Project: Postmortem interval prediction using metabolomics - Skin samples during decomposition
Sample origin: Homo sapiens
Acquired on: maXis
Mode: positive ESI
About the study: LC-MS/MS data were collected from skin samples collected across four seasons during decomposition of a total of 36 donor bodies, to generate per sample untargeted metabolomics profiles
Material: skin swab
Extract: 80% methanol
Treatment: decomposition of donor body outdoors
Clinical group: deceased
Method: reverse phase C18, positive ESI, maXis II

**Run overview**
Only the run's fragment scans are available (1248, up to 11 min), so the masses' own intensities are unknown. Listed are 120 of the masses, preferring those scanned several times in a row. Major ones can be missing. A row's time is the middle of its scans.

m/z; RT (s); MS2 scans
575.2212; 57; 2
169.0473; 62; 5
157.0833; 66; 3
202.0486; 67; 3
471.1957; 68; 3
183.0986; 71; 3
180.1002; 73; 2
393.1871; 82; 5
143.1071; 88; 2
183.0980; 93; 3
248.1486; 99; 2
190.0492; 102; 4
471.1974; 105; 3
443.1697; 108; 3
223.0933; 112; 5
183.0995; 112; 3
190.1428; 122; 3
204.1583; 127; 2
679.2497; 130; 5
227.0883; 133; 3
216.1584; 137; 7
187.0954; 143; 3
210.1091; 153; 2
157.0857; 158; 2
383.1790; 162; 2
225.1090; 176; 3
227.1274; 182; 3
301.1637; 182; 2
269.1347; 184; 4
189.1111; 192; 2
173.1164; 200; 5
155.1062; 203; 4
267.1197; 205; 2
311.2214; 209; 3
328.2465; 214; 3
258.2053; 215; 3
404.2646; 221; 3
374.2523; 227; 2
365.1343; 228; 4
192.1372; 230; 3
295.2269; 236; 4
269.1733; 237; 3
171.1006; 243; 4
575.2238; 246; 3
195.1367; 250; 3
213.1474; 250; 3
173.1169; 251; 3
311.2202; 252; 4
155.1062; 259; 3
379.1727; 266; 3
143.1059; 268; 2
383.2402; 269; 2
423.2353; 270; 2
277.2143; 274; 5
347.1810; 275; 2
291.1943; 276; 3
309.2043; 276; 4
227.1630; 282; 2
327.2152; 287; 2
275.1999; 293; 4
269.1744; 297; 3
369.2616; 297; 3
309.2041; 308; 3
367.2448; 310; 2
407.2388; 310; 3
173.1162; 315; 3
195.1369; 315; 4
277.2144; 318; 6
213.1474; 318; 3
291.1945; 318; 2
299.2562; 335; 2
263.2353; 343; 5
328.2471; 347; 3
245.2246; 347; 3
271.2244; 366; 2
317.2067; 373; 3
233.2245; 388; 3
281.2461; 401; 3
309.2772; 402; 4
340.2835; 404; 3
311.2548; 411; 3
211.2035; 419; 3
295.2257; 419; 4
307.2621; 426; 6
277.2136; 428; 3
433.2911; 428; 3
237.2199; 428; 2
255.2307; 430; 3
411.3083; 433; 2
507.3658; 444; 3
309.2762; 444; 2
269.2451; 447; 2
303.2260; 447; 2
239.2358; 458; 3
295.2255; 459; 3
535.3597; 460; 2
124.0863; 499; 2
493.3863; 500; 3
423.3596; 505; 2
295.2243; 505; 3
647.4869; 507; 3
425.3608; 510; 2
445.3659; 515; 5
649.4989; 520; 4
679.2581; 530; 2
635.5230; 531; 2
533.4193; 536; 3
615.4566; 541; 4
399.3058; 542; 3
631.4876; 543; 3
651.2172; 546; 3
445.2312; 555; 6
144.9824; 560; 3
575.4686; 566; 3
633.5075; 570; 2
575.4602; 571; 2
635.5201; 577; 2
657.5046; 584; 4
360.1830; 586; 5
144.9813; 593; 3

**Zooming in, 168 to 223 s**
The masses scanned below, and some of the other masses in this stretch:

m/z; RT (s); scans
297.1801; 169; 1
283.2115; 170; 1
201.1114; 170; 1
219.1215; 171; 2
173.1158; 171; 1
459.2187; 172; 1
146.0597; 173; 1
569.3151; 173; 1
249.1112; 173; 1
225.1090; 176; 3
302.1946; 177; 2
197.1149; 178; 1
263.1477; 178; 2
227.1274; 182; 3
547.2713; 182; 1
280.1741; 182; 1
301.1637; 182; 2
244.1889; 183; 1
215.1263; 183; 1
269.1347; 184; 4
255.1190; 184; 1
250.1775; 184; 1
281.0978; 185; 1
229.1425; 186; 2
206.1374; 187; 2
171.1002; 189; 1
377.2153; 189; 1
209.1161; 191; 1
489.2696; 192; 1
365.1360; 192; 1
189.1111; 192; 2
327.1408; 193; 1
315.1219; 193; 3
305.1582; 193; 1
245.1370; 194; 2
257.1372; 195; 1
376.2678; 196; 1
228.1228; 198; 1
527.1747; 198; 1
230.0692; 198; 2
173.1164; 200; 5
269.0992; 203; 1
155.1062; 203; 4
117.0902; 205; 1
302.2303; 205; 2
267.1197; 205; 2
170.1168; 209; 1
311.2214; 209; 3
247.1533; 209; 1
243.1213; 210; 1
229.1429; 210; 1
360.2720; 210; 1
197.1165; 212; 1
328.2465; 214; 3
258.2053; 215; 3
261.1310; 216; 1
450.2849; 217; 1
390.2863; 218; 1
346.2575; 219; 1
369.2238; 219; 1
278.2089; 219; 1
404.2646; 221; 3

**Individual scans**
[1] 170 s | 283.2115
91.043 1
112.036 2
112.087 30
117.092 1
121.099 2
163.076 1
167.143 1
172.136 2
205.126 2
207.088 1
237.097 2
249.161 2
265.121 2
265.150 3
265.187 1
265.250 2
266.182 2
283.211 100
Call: Candidate ion formulas, none certain: C14H27N4O2+ 0.37.

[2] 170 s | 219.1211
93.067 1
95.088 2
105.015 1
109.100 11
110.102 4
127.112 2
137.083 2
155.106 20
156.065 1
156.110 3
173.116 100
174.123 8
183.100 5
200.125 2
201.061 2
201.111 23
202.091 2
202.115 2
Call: Likely formula C10H18O5 ([M+H]+, ion C10H19O5+).
Peak formulas, by exact mass: m/z 109.100 C8H13+; m/z 155.106 C9H15O2+ (CH2O2 + H2O lost); m/z 173.116 C9H17O3+ (CH2O2 lost); m/z 183.100 C10H15O3+ (2 H2O lost); m/z 201.111 C10H17O4+ (H2O lost)
Structure candidates for C10H18O5 [M+H]+, most likely first: 2-Hydroxydecanedioic acid, O=C(O)CCCCCCCC(O)C(=O)O, p=0.29; other, p=0.71

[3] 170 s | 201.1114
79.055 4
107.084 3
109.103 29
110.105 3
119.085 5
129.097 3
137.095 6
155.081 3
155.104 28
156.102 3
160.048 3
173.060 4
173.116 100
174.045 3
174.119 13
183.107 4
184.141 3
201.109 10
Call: Comes out with scan 2, and together they fit one molecule, C10H18O5, as [M+H]+ there and [M+H-H2O]+ here. The ion is then C10H17O4+.
Peak formulas, by exact mass: m/z 109.103 C8H13+ (C2H4O4 lost); m/z 119.085 C9H11+; m/z 137.095 C9H13O+ (CH2O2 + H2O lost); m/z 173.116 C9H17O3+ (CO lost)
Structure candidates for C10H16O4 [M+H]+, most likely first: Camphoric acid, CC1(C(=O)O)CCC(C(=O)O)C1(C)C, p=0.39; other, p=0.61

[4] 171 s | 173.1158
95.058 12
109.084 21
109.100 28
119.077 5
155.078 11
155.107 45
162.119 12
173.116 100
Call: Likely formula C9H16O3 ([M+H]+, ion C9H17O3+). A better scan would help confirm this.
Peak formulas, by exact mass: m/z 109.100 C8H13+ (CH2O2 + H2O lost); m/z 155.107 C9H15O2+ (H2O lost); m/z 173.116 precursor

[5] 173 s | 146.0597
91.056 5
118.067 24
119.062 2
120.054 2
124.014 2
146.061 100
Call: Candidate ion formulas, none certain: C9H8NO+ 0.65.

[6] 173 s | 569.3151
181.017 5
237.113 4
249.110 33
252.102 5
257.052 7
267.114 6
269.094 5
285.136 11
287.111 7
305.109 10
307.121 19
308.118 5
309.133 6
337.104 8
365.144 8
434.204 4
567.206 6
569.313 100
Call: [M+Na]+ of C24H50O13; best candidate, uncertain: dodecaethylene glycol, OCCOCCOCCOCCOCCOCCOCCOCCOCCOCCOCCOCCO. This ion alone may not settle the call.
Peak formulas, by exact mass: m/z 237.113 C13H17O4+; m/z 257.052 C7H13O10+; m/z 285.136 C14H21O6+; m/z 305.109 C9H21O11+; m/z 307.121 C16H19O6+; m/z 365.144 C13H26NaO10+; m/z 569.313 precursor

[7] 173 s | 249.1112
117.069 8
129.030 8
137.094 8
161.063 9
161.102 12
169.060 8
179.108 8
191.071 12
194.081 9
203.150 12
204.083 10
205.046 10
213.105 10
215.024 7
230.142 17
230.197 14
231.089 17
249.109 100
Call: Best ion formula, uncertain: C14H17O4+. A better scan would help confirm this.

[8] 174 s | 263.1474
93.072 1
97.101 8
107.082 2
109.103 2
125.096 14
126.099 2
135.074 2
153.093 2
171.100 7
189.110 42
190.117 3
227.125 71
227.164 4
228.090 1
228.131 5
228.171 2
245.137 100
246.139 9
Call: Likely formula C12H22O6 ([M+H]+, ion C12H23O6+). Class: Hydroxy acids and derivatives. A better scan would help confirm this.
Peak formulas, by exact mass: m/z 97.101 C7H13+; m/z 125.096 C8H13O+; m/z 245.137 C12H21O5+ (H2O lost)

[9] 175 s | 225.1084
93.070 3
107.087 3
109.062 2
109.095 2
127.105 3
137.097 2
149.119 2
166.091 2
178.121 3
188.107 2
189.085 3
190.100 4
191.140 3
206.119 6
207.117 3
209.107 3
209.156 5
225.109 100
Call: Best ion formula, uncertain: C10H18NaO4+. This ion alone may not settle the call.

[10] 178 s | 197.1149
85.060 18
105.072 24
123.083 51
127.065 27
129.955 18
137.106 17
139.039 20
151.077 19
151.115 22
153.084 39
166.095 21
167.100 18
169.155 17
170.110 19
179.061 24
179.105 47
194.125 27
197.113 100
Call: Precursor loses H2O to 179.105.

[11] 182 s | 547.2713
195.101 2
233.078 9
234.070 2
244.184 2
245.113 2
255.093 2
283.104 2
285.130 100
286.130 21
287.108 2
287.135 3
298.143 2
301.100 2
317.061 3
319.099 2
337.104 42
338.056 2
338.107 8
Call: Comes out with scan 8, and together they fit one molecule, C12H22O6, as [M+H]+ there and [2M+Na]+ here. A weak lead: MG 9:1;O2, C12H22O6, [2M+Na]+. This ion alone may not settle the call.

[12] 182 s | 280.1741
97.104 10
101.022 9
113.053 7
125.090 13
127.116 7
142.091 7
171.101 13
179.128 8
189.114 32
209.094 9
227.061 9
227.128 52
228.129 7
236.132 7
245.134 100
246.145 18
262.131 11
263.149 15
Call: Appears at about the same time as scan 11, and the two masses fit one molecule, C12H22O6, as [2M+Na]+ there and [M+NH4]+ here. The ion is then C12H26NO6+.

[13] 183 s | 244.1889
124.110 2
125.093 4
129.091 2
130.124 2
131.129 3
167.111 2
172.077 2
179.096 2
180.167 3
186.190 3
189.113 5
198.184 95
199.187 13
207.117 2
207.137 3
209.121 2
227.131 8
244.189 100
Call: Likely formula C13H25NO3 ([M+H]+, ion C13H26NO3+). A better scan would help confirm this.
Peak formulas, by exact mass: m/z 198.184 C12H24NO+ (CH2O2 lost); m/z 244.189 precursor

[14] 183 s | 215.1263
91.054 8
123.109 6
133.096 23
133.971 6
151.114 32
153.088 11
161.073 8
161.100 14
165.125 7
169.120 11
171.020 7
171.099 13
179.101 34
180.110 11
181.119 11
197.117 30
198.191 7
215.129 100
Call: Best ion formula, uncertain: C11H19O4+. A better scan would help confirm this.

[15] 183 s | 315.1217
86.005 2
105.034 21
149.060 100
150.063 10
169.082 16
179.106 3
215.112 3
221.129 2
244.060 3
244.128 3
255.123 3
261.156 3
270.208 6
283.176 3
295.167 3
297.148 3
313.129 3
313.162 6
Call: [M+H]+ of C18H18O5, probably Diethylene glycol dibenzoate, O=C(OCCOCCOC(=O)c1ccccc1)c1ccccc1. A better scan would help confirm this.
Peak formulas, by exact mass: m/z 105.034 C7H5O+ benzoyl; m/z 149.060 C9H9O2+
Structure candidates for C18H18O5 [M+H]+, most likely first: Diethylene glycol dibenzoate, O=C(OCCOCCOC(=O)c1ccccc1)c1ccccc1, p=0.86; other, p=0.14

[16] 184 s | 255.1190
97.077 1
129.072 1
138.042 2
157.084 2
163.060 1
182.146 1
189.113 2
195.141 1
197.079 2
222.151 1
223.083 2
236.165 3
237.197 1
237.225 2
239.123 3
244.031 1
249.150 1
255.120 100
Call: Composition C11H20NaO5+; not identified further. This ion alone may not settle the call.

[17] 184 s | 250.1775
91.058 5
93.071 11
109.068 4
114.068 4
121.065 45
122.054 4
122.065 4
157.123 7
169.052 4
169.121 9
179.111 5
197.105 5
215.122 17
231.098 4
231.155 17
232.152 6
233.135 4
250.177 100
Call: No confident match or formula.

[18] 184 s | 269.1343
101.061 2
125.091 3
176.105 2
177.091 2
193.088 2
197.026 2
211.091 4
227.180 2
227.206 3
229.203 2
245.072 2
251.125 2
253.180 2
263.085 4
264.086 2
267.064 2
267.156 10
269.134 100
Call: Precursor loses H2O to 251.125. Low-mass fragments fit 101.061 C5H9O2+.

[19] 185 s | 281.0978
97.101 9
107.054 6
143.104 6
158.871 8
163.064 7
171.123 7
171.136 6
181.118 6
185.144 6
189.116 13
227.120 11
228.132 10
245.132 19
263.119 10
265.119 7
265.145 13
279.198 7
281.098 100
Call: Low-mass fragments fit 97.101 C7H13+.

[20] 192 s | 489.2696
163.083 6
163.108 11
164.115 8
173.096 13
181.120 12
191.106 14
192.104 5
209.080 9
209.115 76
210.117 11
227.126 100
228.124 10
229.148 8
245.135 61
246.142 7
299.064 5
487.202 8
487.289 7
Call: Composition C24H41O10+; not identified further.
Peak formulas, by exact mass: m/z 173.096 C12H13O+; m/z 191.106 C12H15O2+; m/z 209.080 C11H13O4+; m/z 209.115 C12H17O3+; m/z 227.126 C12H19O4+; m/z 245.135 C19H17+

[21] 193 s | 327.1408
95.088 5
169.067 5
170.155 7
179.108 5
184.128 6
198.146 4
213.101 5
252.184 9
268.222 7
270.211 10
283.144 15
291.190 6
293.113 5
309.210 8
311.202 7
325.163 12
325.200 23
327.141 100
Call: No annotation.

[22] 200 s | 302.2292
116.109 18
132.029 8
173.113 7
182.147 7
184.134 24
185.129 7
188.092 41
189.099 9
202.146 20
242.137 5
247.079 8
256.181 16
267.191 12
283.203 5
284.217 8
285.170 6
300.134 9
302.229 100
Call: Precursor loses H2O + NH3 to 267.191. Candidate ion formulas, none certain: C16H32NO4+ 0.37.

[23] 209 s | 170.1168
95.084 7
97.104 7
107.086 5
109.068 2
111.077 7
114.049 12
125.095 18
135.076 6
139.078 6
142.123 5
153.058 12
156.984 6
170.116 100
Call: Composition C9H16NO2+; not identified further.

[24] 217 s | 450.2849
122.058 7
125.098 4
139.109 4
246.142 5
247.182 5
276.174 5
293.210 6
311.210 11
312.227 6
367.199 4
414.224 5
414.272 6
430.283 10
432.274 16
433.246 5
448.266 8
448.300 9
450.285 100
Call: Precursor loses H2O to 432.274, HF to 430.283.

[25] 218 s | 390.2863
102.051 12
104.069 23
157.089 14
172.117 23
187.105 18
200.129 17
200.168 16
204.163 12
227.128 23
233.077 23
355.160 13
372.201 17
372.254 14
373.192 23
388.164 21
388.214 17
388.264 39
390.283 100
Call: Low-mass fragments fit 104.069 C4H10NO2+.

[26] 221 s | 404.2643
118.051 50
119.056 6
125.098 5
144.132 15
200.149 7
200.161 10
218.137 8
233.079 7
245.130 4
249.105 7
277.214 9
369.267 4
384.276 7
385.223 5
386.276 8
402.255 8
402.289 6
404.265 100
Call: Low-mass fragments fit 125.098 C8H13O+.

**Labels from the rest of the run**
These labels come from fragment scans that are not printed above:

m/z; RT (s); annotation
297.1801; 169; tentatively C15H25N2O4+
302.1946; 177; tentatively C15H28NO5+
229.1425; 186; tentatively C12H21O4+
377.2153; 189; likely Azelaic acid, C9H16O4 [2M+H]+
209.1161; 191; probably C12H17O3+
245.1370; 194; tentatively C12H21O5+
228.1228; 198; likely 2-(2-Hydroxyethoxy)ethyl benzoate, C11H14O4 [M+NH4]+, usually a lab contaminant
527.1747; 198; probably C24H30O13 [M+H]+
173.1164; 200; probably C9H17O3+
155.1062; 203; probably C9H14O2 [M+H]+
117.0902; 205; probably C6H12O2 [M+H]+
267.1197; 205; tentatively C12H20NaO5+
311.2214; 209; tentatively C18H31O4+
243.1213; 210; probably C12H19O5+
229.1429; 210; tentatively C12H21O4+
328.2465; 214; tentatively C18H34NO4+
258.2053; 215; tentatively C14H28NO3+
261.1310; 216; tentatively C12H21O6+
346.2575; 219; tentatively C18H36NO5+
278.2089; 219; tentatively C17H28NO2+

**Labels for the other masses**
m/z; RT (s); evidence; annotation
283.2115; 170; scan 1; unlabelled
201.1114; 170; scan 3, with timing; probably [M+H-H2O]+ of the molecule that gives 219.1215 (C10H18O5)
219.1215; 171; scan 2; probably C10H18O5 [M+H]+
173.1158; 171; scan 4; probably C9H16O3 [M+H]+
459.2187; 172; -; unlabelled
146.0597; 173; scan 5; unlabelled
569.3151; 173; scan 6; tentatively dodecaethylene glycol, C24H50O13 [M+Na]+, usually a lab contaminant
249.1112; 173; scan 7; tentatively C14H17O4+
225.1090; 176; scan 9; tentatively C10H18NaO4+
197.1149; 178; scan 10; unlabelled
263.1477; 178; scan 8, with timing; probably [M+H]+ of the molecule that gives 547.2713 (tentatively MG 9:1;O2)
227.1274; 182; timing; probably [M+H-2H2O]+ of the molecule that gives 547.2713 (tentatively MG 9:1;O2)
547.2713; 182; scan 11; tentatively MG 9:1;O2, C12H22O6 [2M+Na]+
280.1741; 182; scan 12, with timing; probably [M+NH4]+ of the molecule that gives 547.2713 (tentatively MG 9:1;O2)
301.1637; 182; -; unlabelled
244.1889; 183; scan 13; probably C13H25NO3 [M+H]+
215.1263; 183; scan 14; tentatively C11H19O4+
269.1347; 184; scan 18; unlabelled
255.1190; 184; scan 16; probably C11H20NaO5+
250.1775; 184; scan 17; unlabelled
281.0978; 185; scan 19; unlabelled
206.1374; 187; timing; probably [M+NH4]+ of the molecule that gives 377.2153 (likely Azelaic acid)
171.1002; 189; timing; probably [M+H-H2O]+ of the molecule that gives 377.2153 (likely Azelaic acid)
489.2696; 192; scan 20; C24H41O10+
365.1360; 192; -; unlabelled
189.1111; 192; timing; probably [M+H]+ of the molecule that gives 377.2153 (likely Azelaic acid)
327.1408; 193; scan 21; unlabelled
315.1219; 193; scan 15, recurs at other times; likely Diethylene glycol dibenzoate, C18H18O5 [M+H]+, usually a lab contaminant (perhaps background, or a peak's tail)
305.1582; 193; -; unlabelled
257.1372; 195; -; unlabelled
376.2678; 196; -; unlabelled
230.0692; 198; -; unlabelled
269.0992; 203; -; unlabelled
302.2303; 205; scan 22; unlabelled
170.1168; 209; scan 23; probably C9H16NO2+
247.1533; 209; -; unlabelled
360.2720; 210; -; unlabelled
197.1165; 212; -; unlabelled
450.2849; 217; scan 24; unlabelled
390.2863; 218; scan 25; unlabelled
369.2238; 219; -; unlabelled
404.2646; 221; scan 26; unlabelled

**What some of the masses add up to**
- At 171 s, 2 masses probably come from one molecule, C10H18O5: 219.1215 [M+H]+ and 201.1114 [M+H-H2O]+.
- At 182 s, 4 masses probably come from one molecule, tentatively MG 9:1;O2 (C12H22O6): 547.2713 [2M+Na]+, 263.1477 [M+H]+, 280.1741 [M+NH4]+ and 227.1274 [M+H-2H2O]+.
- At 189 s, 4 masses probably come from one molecule, likely Azelaic acid (C9H16O4): 377.2153 [2M+H]+, 189.1111 [M+H]+, 206.1374 [M+NH4]+ and 171.1002 [M+H-H2O]+.